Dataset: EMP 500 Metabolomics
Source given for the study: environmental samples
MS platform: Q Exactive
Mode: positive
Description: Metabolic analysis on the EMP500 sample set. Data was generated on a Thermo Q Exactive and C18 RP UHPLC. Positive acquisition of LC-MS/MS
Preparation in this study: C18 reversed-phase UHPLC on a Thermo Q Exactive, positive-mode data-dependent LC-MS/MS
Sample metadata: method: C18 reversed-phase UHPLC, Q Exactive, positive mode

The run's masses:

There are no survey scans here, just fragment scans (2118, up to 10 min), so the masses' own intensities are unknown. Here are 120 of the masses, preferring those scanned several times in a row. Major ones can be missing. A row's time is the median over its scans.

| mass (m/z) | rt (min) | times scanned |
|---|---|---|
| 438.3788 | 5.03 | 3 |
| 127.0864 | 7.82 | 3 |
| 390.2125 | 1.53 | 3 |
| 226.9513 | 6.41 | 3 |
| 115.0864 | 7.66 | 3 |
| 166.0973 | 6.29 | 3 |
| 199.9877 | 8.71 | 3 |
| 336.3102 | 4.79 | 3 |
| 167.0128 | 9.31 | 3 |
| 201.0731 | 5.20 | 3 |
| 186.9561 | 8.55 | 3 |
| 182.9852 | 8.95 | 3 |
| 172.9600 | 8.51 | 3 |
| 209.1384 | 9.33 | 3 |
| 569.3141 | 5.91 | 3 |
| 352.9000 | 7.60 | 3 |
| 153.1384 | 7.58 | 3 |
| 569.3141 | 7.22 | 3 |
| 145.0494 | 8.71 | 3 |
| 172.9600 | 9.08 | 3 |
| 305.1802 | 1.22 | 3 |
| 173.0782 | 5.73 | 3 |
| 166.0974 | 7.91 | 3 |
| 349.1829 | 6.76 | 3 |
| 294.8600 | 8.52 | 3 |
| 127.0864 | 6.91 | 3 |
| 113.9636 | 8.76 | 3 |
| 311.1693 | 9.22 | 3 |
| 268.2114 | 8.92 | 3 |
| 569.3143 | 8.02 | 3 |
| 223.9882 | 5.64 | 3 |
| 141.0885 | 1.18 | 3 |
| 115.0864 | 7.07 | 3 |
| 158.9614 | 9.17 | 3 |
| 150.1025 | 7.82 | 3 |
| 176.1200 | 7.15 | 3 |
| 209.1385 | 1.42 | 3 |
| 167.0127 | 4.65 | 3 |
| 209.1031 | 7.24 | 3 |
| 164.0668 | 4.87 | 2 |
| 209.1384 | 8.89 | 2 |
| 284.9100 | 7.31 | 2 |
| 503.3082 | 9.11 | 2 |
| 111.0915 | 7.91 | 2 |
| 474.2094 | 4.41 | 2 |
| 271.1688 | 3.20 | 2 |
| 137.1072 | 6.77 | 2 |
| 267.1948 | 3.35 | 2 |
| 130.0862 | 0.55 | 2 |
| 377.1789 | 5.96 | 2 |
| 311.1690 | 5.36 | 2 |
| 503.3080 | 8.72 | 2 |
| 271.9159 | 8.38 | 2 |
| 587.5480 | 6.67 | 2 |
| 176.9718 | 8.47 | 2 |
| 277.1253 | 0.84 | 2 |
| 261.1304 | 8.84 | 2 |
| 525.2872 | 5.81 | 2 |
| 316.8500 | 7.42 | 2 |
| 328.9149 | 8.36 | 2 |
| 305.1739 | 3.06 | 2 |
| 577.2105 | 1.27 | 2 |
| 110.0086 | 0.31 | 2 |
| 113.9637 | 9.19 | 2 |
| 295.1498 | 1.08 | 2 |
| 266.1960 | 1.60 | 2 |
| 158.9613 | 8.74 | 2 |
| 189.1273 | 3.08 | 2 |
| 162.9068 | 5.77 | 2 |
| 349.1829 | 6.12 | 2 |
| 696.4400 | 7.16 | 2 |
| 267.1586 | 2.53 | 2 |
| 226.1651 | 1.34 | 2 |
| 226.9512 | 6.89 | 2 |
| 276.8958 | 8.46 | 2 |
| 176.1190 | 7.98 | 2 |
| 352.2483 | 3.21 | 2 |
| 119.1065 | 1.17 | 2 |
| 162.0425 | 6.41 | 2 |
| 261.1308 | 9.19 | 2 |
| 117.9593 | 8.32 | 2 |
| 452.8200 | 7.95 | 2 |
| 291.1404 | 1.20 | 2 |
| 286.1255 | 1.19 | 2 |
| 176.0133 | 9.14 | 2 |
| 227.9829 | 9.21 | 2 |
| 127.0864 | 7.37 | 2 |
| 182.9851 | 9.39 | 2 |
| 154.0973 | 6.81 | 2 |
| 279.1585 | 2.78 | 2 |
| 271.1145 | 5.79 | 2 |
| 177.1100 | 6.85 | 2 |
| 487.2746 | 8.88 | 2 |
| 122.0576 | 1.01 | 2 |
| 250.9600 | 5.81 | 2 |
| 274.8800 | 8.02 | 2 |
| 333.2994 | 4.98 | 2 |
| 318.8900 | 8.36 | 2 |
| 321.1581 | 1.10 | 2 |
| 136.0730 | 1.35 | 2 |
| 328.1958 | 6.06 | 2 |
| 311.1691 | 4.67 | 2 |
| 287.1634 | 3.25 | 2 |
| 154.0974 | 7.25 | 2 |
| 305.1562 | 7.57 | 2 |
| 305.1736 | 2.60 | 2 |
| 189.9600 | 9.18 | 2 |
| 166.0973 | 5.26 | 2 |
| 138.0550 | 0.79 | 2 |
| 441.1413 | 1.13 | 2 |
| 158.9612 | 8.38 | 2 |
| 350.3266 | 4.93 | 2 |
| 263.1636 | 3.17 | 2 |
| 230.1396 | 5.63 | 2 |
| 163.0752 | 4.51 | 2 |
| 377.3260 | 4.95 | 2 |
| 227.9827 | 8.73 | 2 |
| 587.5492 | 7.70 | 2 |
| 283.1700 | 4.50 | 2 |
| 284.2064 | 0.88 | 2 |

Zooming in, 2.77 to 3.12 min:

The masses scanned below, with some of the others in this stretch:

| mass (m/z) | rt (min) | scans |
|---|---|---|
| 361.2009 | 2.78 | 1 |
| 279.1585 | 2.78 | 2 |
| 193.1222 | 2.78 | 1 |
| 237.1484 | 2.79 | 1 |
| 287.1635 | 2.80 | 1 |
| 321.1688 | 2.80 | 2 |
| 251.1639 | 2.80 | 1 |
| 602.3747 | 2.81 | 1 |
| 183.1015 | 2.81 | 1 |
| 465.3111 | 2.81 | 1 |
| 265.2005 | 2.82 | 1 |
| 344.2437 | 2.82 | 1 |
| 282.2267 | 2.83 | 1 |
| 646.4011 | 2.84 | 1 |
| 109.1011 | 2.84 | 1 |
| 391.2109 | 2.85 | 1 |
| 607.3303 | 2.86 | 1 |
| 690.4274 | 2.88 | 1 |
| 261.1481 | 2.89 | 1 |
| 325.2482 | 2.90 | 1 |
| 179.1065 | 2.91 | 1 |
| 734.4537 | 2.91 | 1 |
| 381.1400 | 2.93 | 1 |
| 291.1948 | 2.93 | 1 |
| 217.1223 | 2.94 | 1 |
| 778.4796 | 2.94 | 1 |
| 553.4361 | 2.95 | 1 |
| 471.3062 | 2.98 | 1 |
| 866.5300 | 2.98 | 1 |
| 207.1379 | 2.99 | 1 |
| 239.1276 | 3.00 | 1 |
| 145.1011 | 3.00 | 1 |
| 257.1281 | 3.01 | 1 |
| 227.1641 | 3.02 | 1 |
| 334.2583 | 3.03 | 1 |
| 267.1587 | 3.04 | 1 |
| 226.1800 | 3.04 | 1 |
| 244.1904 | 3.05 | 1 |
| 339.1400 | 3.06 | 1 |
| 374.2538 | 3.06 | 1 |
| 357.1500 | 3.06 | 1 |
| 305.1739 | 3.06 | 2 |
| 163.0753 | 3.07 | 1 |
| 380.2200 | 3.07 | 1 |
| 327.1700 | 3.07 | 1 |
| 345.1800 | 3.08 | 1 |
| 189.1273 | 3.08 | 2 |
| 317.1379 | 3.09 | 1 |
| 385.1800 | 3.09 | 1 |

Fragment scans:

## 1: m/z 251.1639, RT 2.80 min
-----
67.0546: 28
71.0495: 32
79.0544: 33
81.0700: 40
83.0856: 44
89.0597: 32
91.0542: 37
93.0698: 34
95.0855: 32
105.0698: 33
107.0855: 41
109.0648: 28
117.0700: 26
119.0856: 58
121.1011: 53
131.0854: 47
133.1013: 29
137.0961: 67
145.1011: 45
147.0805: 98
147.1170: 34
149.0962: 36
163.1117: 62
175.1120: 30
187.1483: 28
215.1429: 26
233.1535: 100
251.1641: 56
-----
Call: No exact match. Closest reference: Dihydroartemisinin, CC1CCC2C(C)C(O)OC3OC4(C)CCC1C32OO4 ([M+H-H2O]+ 267.1591), shifted by -15.9949 (-O). Ion formula C15H23O3+. The link is tentative.
Peak formulas, by exact mass:
67.0546 C5H7+
71.0495 C4H7O+
79.0544 C6H7+
81.0700 C6H9+
91.0542 C7H7+
93.0698 C7H9+
95.0855 C7H11+
105.0698 C8H9+
107.0855 C8H11+
109.0648 C7H9O+
117.0700 C9H9+
119.0856 C9H11+
121.1011 C9H13+
131.0854 C10H11+
133.1013 C10H13+
145.1011 C11H13+
147.0805 C10H11O+
147.1170 C11H15+
149.0962 C10H13O+
163.1117 C11H15O+ (loss of C4H8O2)
175.1120 C12H15O+ (loss of C3H8O2)
187.1483 C14H19+ (loss of CH2O2 + H2O)
215.1429 C15H19O+ (loss of 2 H2O)
233.1535 C15H21O2+ (loss of H2O)
251.1641 precursor

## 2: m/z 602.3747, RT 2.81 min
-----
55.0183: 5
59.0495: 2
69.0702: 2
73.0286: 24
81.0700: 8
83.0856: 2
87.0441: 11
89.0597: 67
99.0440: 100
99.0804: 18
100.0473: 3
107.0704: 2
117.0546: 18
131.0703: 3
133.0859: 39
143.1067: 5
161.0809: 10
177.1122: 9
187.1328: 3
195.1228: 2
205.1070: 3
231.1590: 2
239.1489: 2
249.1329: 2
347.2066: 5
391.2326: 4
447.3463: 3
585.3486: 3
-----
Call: Likely formula C27H52O13 ([M+NH4]+, ion C27H56NO13+). Confidence 0.98.
Peak formulas, by exact mass:
55.0183 C3H3O+
73.0286 C3H5O2+
81.0700 C6H9+
87.0441 C4H7O2+
89.0597 C4H9O2+
99.0440 C5H7O2+
99.0804 C6H11O+
117.0546 C5H9O3+
133.0859 C6H13O3+
143.1067 C8H15O2+
161.0809 C7H13O4+
177.1122 C8H17O4+

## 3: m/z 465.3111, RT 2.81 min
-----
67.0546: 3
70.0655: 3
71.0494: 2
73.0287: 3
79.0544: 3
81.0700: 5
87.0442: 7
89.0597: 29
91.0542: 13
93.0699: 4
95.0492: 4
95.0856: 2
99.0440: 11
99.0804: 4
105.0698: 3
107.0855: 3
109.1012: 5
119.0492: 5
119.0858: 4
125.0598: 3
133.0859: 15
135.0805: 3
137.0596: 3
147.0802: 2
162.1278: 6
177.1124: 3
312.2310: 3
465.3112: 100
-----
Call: By mass alone: 162.1278 C11H16N+, 135.0805 C9H11O+, 133.0859 C6H13O3+, 125.0598 C7H9O2+, 119.0858 C9H11+, 109.1012 C8H13+, 107.0855 C8H11+, 105.0698 C8H9+, 99.0804 C6H11O+, 99.0440 C5H7O2+, 95.0856 C7H11+, 95.0492 C6H7O+, 93.0699 C7H9+, 91.0542 C7H7+, 89.0597 C4H9O2+, 87.0442 C4H7O2+, 81.0700 C6H9+, 79.0544 C6H7+, 73.0287 C3H5O2+, 71.0494 C4H7O+, 70.0655 C4H8N+, 67.0546 C5H7+.

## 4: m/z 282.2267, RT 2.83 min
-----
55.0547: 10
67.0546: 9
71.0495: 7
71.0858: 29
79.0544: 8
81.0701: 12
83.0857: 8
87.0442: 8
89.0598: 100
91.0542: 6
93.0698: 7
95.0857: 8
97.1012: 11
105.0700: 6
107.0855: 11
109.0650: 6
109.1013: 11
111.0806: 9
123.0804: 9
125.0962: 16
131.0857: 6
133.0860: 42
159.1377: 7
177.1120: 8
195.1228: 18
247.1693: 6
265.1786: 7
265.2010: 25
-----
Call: Likely formula C13H28O5 ([M+NH4]+, ion C13H32NO5+). Confidence 0.92. Class: Organooxygen compounds. A better scan would help confirm this.
Peak formulas, by exact mass:
55.0547 C4H7+
67.0546 C5H7+
71.0495 C4H7O+
71.0858 C5H11+
79.0544 C6H7+
81.0701 C6H9+
83.0857 C6H11+
87.0442 C4H7O2+
89.0598 C4H9O2+
91.0542 C7H7+
93.0698 C7H9+
95.0857 C7H11+
97.1012 C7H13+
105.0700 C8H9+
107.0855 C8H11+
109.0650 C7H9O+
109.1013 C8H13+
111.0806 C7H11O+
123.0804 C8H11O+
125.0962 C8H13O+
131.0857 C10H11+
133.0860 C6H13O3+
195.1228 C8H19O5+ (loss of C5H13N)
265.2010 C13H29O5+ (loss of NH3)

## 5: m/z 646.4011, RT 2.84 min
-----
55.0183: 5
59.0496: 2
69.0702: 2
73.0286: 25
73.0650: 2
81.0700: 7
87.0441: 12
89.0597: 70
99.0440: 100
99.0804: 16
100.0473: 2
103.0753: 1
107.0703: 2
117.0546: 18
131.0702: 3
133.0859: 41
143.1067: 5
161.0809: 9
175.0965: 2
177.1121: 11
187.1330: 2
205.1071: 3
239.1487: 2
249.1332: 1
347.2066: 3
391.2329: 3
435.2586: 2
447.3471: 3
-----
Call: Likely formula C29H56O14 ([M+NH4]+, ion C29H60NO14+). Confidence 0.97. Class: Carboxylic acids and derivatives.
Peak formulas, by exact mass:
55.0183 C3H3O+
73.0286 C3H5O2+
81.0700 C6H9+
87.0441 C4H7O2+
89.0597 C4H9O2+
99.0440 C5H7O2+
99.0804 C6H11O+
117.0546 C5H9O3+
133.0859 C6H13O3+
143.1067 C8H15O2+
161.0809 C7H13O4+
177.1121 C8H17O4+
Ranked candidates for C29H56O14 [M+NH4]+:
C#CCOCCOCCOCCOCCOCCOCCOCCOCCOCCOCCOCCOCCOCCO (0.21)
something else (0.79)

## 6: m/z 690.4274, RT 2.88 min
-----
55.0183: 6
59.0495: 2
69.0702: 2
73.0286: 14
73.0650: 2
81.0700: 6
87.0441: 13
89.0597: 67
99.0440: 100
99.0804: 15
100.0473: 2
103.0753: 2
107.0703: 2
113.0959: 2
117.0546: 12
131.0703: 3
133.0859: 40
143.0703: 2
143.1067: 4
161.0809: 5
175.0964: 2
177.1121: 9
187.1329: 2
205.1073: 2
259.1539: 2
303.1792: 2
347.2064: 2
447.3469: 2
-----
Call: Likely formula C31H60O15 ([M+NH4]+, ion C31H64NO15+). Confidence 0.98. Class: Organooxygen compounds.
Peak formulas, by exact mass:
55.0183 C3H3O+
73.0286 C3H5O2+
81.0700 C6H9+
87.0441 C4H7O2+
89.0597 C4H9O2+
99.0440 C5H7O2+
99.0804 C6H11O+
117.0546 C5H9O3+
133.0859 C6H13O3+
143.1067 C8H15O2+
161.0809 C7H13O4+
177.1121 C8H17O4+
Ranked candidates for C31H60O15 [M+NH4]+:
C#CCOCCOCCOCCOCCOCCOCCOCCOCCOCCOCCOCCOCCOCCOCCO (0.19)
C=CC(=O)OCCOCCOCCOCCOCCOCCOCCOCCOCCOCCOCCOCCOCCOCC (0.06)
something else (0.75)

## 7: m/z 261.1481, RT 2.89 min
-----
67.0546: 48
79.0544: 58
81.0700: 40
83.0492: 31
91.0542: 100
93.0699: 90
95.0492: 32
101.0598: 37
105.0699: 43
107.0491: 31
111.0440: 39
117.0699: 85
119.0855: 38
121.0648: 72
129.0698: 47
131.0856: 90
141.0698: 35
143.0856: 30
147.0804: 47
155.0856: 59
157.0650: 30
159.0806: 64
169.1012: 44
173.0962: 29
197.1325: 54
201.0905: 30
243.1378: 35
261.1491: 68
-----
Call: Composition C16H21O3+; not identified further. Confidence 1.00.
Peak formulas, by exact mass:
67.0546 C5H7+
79.0544 C6H7+
81.0700 C6H9+
83.0492 C5H7O+
91.0542 C7H7+
93.0699 C7H9+
95.0492 C6H7O+
101.0598 C5H9O2+
105.0699 C8H9+
107.0491 C7H7O+
111.0440 C6H7O2+
117.0699 C9H9+
119.0855 C9H11+
121.0648 C8H9O+
129.0698 C10H9+
131.0856 C10H11+
141.0698 C11H9+
143.0856 C11H11+
147.0804 C10H11O+
155.0856 C12H11+
157.0650 C11H9O+
159.0806 C11H11O+
169.1012 C13H13+ (loss of C3H8O3)
173.0962 C12H13O+ (loss of C4H8O2)
197.1325 C15H17+ (loss of CH2O2 + H2O)
201.0905 C13H13O2+ (loss of C3H8O)
243.1378 C16H19O2+ (loss of H2O)
261.1491 precursor

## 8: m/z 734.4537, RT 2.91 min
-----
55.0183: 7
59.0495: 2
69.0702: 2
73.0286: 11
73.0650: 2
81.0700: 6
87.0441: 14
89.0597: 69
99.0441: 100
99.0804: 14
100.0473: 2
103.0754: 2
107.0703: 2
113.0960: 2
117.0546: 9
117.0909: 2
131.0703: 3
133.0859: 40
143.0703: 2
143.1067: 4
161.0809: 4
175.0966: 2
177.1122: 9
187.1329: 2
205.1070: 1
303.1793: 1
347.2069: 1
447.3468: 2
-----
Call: Likely formula C33H64O16 ([M+NH4]+, ion C33H68NO16+). Confidence 0.96.
Peak formulas, by exact mass:
55.0183 C3H3O+
73.0286 C3H5O2+
81.0700 C6H9+
87.0441 C4H7O2+
89.0597 C4H9O2+
99.0441 C5H7O2+
99.0804 C6H11O+
117.0546 C5H9O3+
133.0859 C6H13O3+
177.1122 C8H17O4+

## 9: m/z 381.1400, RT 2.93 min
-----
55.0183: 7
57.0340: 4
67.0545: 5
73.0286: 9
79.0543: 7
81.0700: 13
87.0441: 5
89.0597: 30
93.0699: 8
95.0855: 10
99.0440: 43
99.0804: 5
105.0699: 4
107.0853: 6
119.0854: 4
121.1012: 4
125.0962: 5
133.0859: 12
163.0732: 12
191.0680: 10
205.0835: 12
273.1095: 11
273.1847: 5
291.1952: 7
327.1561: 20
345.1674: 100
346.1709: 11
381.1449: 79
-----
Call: By mass alone: 133.0859 C6H13O3+, 125.0962 C8H13O+, 107.0853 C8H11+, 99.0804 C6H11O+, 99.0440 C5H7O2+, 95.0855 C7H11+, 93.0699 C7H9+, 89.0597 C4H9O2+, 81.0700 C6H9+, 79.0543 C6H7+, 73.0286 C3H5O2+, 55.0183 C3H3O+.

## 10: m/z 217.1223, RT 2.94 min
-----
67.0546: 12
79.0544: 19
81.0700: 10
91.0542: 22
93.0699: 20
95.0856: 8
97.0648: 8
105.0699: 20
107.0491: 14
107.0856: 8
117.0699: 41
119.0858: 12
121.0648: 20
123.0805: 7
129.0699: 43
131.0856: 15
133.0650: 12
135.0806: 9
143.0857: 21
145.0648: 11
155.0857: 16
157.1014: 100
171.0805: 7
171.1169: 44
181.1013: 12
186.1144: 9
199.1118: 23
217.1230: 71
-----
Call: Composition C14H17O2+; not identified further. Confidence 1.00.
Peak formulas, by exact mass:
67.0546 C5H7+
79.0544 C6H7+
81.0700 C6H9+
91.0542 C7H7+
93.0699 C7H9+
95.0856 C7H11+
97.0648 C6H9O+
105.0699 C8H9+
107.0491 C7H7O+
107.0856 C8H11+
117.0699 C9H9+
119.0858 C9H11+ (loss of C5H6O2)
121.0648 C8H9O+ (loss of C6H8O)
123.0805 C8H11O+ (loss of C6H6O)
129.0699 C10H9+ (loss of C4H8O2)
131.0856 C10H11+ (loss of C4H6O2)
133.0650 C9H9O+ (loss of C5H8O)
135.0806 C9H11O+ (loss of C5H6O)
143.0857 C11H11+ (loss of C3H6O2)
145.0648 C10H9O+ (loss of C4H8O)
155.0857 C12H11+ (loss of C2H6O2)
157.1014 C12H13+ (loss of C2H4O2)
171.0805 C12H11O+ (loss of C2H6O)
171.1169 C13H15+ (loss of CH2O2)
181.1013 C14H13+ (loss of 2 H2O)
199.1118 C14H15O+ (loss of H2O)
217.1230 precursor

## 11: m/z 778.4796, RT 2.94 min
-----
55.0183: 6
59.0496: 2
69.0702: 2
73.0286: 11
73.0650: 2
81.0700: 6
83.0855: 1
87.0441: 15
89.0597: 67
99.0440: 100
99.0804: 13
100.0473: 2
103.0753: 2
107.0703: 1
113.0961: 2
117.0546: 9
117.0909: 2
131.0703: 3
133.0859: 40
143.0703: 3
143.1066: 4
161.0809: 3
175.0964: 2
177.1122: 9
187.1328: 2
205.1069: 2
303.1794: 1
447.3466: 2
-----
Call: Likely formula C35H68O17 ([M+NH4]+, ion C35H72NO17+). Confidence 0.98.
Peak formulas, by exact mass:
55.0183 C3H3O+
73.0286 C3H5O2+
81.0700 C6H9+
87.0441 C4H7O2+
89.0597 C4H9O2+
99.0440 C5H7O2+
99.0804 C6H11O+
117.0546 C5H9O3+
133.0859 C6H13O3+
177.1122 C8H17O4+
Ranked candidates for C35H68O17 [M+NH4]+:
C#CCOCCOCCOCCOCCOCCOCCOCCOCCOCCOCCOCCOCCOCCOCCOCCOCCO (0.16)
something else (0.84)

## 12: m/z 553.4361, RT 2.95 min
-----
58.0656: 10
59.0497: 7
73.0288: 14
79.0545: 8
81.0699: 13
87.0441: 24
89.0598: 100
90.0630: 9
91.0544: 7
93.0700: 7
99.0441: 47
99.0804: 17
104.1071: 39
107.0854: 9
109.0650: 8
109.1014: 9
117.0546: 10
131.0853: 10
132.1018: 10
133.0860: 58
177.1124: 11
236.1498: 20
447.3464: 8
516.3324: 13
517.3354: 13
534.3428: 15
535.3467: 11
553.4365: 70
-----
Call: By mass alone: 133.0860 C6H13O3+, 131.0853 C10H11+, 117.0546 C5H9O3+, 109.1014 C8H13+, 109.0650 C7H9O+, 107.0854 C8H11+, 104.1071 C5H14NO+, 99.0804 C6H11O+, 99.0441 C5H7O2+, 93.0700 C7H9+, 91.0544 C7H7+, 89.0598 C4H9O2+, 87.0441 C4H7O2+, 81.0699 C6H9+, 79.0545 C6H7+, 73.0288 C3H5O2+, 59.0497 C3H7O+, 58.0656 C3H8N+.

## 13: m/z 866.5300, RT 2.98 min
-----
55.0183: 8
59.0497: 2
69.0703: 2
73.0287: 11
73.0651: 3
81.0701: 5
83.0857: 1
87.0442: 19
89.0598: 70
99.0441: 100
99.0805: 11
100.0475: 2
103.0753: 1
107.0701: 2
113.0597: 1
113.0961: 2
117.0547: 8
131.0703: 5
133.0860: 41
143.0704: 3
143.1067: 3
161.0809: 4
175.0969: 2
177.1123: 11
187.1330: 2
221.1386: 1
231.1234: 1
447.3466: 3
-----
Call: Likely formula C39H76O19 ([M+NH4]+, ion C39H80NO19+). Confidence 0.82.
Peak formulas, by exact mass:
55.0183 C3H3O+
73.0287 C3H5O2+
81.0701 C6H9+
87.0442 C4H7O2+
89.0598 C4H9O2+
99.0441 C5H7O2+
99.0805 C6H11O+
117.0547 C5H9O3+
131.0703 C6H11O3+
133.0860 C6H13O3+
177.1123 C8H17O4+

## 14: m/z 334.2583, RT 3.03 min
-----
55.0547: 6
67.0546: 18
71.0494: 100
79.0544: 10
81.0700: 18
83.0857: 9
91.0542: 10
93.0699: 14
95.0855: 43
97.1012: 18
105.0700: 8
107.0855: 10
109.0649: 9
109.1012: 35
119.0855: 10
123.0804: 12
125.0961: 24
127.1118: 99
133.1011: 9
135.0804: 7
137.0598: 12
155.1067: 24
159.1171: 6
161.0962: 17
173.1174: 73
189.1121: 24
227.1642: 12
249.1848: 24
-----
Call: Likely formula C17H32O5 ([M+NH4]+, ion C17H36NO5+). Confidence 0.99.
Peak formulas, by exact mass:
55.0547 C4H7+
67.0546 C5H7+
71.0494 C4H7O+
79.0544 C6H7+
81.0700 C6H9+
83.0857 C6H11+
91.0542 C7H7+
93.0699 C7H9+
95.0855 C7H11+
97.1012 C7H13+
105.0700 C8H9+
107.0855 C8H11+
109.0649 C7H9O+
109.1012 C8H13+
119.0855 C9H11+
123.0804 C8H11O+
125.0961 C8H13O+
127.1118 C8H15O+
133.1011 C10H13+
135.0804 C9H11O+
137.0598 C8H9O2+
155.1067 C9H15O2+
159.1171 C12H15+
161.0962 C11H13O+
173.1174 C9H17O3+
189.1121 C9H17O4+
249.1848 C16H25O2+

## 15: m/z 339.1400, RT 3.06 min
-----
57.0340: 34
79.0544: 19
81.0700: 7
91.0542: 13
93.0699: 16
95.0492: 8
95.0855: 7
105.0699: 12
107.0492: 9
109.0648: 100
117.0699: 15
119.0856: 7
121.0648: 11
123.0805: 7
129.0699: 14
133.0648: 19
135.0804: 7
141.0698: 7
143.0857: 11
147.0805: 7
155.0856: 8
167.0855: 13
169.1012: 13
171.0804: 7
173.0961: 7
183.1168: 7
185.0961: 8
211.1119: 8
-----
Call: Ion formula probably C15H24NaO7+. The call may need more than this one scan. Confidence 0.54.
Peak formulas, by exact mass:
57.0340 C3H5O+
79.0544 C6H7+
81.0700 C6H9+
91.0542 C7H7+
93.0699 C7H9+
95.0492 C6H7O+
95.0855 C7H11+
105.0699 C8H9+
107.0492 C7H7O+
109.0648 C7H9O+
117.0699 C9H9+
119.0856 C9H11+
121.0648 C8H9O+
123.0805 C8H11O+
129.0699 C10H9+
133.0648 C9H9O+
135.0804 C9H11O+
141.0698 C11H9+
143.0857 C11H11+
147.0805 C10H11O+
155.0856 C12H11+
167.0855 C13H11+
169.1012 C13H13+
171.0804 C12H11O+
173.0961 C12H13O+
183.1168 C14H15+
185.0961 C13H13O+

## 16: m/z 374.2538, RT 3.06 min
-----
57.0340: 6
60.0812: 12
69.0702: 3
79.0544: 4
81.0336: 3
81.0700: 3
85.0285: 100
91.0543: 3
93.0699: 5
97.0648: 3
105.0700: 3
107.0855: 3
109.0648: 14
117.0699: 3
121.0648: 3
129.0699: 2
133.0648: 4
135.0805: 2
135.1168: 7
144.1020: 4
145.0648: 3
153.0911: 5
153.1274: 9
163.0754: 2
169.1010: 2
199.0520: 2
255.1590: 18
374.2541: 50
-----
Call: Level 3: CAR 12:1;O2 | C19H35NO6 | [M+H]+.
Peak formulas, by exact mass:
57.0340 C3H5O+
60.0812 C3H10N+
85.0285 C4H5O2+
93.0699 C7H9+
109.0648 C7H9O+
135.1168 C10H15+
153.0911 C9H13O2+
153.1274 C10H17O+
255.1590 C14H23O4+
374.2541 precursor

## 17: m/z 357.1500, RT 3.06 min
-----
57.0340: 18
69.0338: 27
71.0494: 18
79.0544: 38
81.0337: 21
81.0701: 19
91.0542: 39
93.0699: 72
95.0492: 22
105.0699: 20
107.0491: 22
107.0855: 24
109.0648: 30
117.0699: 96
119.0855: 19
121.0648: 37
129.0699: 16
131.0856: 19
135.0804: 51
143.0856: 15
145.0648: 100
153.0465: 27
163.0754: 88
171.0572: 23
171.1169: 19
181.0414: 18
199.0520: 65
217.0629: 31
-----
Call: By mass alone: 171.1169 C13H15+, 143.0856 C11H11+, 135.0804 C9H11O+, 131.0856 C10H11+, 129.0699 C10H9+, 121.0648 C8H9O+, 119.0855 C9H11+, 117.0699 C9H9+, 109.0648 C7H9O+, 107.0855 C8H11+, 107.0491 C7H7O+, 105.0699 C8H9+, 95.0492 C6H7O+, 93.0699 C7H9+, 91.0542 C7H7+, 81.0701 C6H9+, 81.0337 C5H5O+, 79.0544 C6H7+, 71.0494 C4H7O+, 69.0338 C4H5O+, 57.0340 C3H5O+.

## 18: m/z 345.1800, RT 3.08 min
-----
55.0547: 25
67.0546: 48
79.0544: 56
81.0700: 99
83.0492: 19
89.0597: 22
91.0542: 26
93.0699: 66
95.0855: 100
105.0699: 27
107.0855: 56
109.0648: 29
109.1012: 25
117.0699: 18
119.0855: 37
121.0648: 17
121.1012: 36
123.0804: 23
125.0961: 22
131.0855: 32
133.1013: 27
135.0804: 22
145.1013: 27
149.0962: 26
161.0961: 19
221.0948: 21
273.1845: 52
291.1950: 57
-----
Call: Formula C19H24N2O4 ([M+H]+), rings plus double bonds: 9. No structure assigned.
Peak formulas, by exact mass:
55.0547 C4H7+
67.0546 C5H7+
79.0544 C6H7+
81.0700 C6H9+
83.0492 C5H7O+
91.0542 C7H7+
93.0699 C7H9+
95.0855 C7H11+
105.0699 C8H9+
107.0855 C8H11+
109.0648 C7H9O+
109.1012 C8H13+
117.0699 C9H9+
119.0855 C9H11+
121.0648 C8H9O+
121.1012 C9H13+
123.0804 C8H11O+
125.0961 C8H13O+
131.0855 C10H11+
133.1013 C10H13+
135.0804 C9H11O+
145.1013 C11H13+
149.0962 C10H13O+
161.0961 C11H13O+
273.1845 C18H25O2+ (loss of CN2O2)

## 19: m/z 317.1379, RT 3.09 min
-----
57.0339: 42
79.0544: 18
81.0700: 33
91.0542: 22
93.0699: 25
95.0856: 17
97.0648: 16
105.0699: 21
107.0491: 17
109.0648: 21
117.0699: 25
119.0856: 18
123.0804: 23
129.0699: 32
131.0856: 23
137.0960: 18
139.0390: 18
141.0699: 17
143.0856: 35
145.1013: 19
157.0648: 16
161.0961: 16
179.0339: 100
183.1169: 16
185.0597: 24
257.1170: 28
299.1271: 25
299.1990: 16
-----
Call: Composition C18H21O5+; not identified further. Confidence 0.99.
Peak formulas, by exact mass:
57.0339 C3H5O+
79.0544 C6H7+
81.0700 C6H9+
91.0542 C7H7+
93.0699 C7H9+
95.0856 C7H11+
97.0648 C6H9O+
105.0699 C8H9+
107.0491 C7H7O+
109.0648 C7H9O+
117.0699 C9H9+
119.0856 C9H11+
123.0804 C8H11O+
129.0699 C10H9+
131.0856 C10H11+
137.0960 C9H13O+
139.0390 C7H7O3+
141.0699 C11H9+
143.0856 C11H11+
145.1013 C11H13+
157.0648 C11H9O+
161.0961 C11H13O+
179.0339 C9H7O4+
183.1169 C14H15+
185.0597 C12H9O2+
257.1170 C16H17O3+ (loss of C2H4O2)
299.1271 C18H19O4+ (loss of H2O)

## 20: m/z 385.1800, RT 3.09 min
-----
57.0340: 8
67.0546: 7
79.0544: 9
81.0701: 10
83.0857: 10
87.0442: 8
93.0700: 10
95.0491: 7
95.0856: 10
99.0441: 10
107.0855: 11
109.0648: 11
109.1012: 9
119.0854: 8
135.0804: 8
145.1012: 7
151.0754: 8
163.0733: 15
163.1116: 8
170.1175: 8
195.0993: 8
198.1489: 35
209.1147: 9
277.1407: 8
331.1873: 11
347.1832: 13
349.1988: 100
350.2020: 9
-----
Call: By mass alone: 145.1012 C11H13+, 135.0804 C9H11O+, 119.0854 C9H11+, 109.1012 C8H13+, 109.0648 C7H9O+, 107.0855 C8H11+, 99.0441 C5H7O2+, 95.0856 C7H11+, 95.0491 C6H7O+, 93.0700 C7H9+, 87.0442 C4H7O2+, 83.0857 C6H11+, 81.0701 C6H9+, 79.0544 C6H7+, 67.0546 C5H7+, 57.0340 C3H5O+.

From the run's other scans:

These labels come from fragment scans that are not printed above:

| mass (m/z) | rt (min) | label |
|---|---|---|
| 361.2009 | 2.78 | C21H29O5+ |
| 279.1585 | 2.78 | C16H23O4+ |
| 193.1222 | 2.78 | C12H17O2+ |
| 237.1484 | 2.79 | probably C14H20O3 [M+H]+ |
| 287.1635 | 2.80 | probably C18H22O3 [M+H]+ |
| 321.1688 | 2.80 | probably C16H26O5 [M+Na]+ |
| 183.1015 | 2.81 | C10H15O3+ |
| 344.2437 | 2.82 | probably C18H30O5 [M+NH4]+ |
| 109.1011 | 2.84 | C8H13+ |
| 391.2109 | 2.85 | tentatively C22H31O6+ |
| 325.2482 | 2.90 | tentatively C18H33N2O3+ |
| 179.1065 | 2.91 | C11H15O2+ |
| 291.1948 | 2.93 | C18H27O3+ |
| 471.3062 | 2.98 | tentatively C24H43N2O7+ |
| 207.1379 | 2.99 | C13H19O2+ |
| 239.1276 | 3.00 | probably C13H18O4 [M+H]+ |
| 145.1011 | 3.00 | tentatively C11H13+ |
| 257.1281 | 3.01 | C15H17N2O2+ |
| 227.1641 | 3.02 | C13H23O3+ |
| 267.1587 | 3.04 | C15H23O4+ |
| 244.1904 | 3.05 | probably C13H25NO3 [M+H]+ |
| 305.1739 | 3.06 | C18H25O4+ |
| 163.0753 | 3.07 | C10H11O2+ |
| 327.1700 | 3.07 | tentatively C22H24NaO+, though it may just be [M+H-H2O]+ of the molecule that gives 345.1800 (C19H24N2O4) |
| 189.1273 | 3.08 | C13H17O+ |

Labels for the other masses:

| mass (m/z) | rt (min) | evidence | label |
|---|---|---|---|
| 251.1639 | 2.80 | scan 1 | C15H23O3+ |
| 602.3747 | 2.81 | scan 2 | probably C27H52O13 [M+NH4]+, in a PEG-type series, so probably a contaminant |
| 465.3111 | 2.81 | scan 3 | unlabelled |
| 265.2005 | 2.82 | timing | probably [M+H]+ of the molecule that gives 282.2267 (C13H28O5) |
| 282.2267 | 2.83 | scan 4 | probably C13H28O5 [M+NH4]+ |
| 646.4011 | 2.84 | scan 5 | probably C29H56O14 [M+NH4]+, in a PEG-type series, so probably a contaminant |
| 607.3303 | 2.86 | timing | probably [M+Na]+ of the molecule that gives 602.3747 (C27H52O13), in a PEG-type series, so probably a contaminant |
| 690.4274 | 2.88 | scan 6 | probably C31H60O15 [M+NH4]+, in a PEG-type series, so probably a contaminant |
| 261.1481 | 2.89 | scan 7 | C16H21O3+ |
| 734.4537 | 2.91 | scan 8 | probably C33H64O16 [M+NH4]+, in a PEG-type series, so probably a contaminant |
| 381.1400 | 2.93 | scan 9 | unlabelled |
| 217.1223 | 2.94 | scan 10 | C14H17O2+ |
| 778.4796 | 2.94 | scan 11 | probably C35H68O17 [M+NH4]+, in a PEG-type series, so probably a contaminant |
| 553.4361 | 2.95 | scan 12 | unlabelled |
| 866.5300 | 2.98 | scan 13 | probably C39H76O19 [M+NH4]+, in a PEG-type series, so probably a contaminant |
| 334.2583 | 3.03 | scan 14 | probably C17H32O5 [M+NH4]+ |
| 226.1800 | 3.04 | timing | probably [M+H-H2O]+ of the molecule that gives 244.1904 (C13H25NO3) |
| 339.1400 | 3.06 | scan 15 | tentatively C15H24NaO7+ |
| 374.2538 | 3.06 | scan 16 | CAR 12:1;O2, C19H35NO6 [M+H]+ |
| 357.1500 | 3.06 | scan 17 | unlabelled |
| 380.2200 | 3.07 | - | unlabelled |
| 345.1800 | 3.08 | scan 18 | probably C19H24N2O4 [M+H]+ |
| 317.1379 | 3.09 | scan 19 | C18H21O5+ |
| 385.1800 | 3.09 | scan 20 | unlabelled |

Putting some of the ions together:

- At 2.81 min, 2 masses probably come from one molecule, C27H52O13, in a PEG-type series, so probably a contaminant: 602.3747 [M+NH4]+ and 607.3303 [M+Na]+.
- At 2.83 min, 2 masses probably come from one molecule, C13H28O5: 282.2267 [M+NH4]+ and 265.2005 [M+H]+.
- At 3.05 min, 2 masses probably come from one molecule, C13H25NO3: 244.1904 [M+H]+ and 226.1800 [M+H-H2O]+.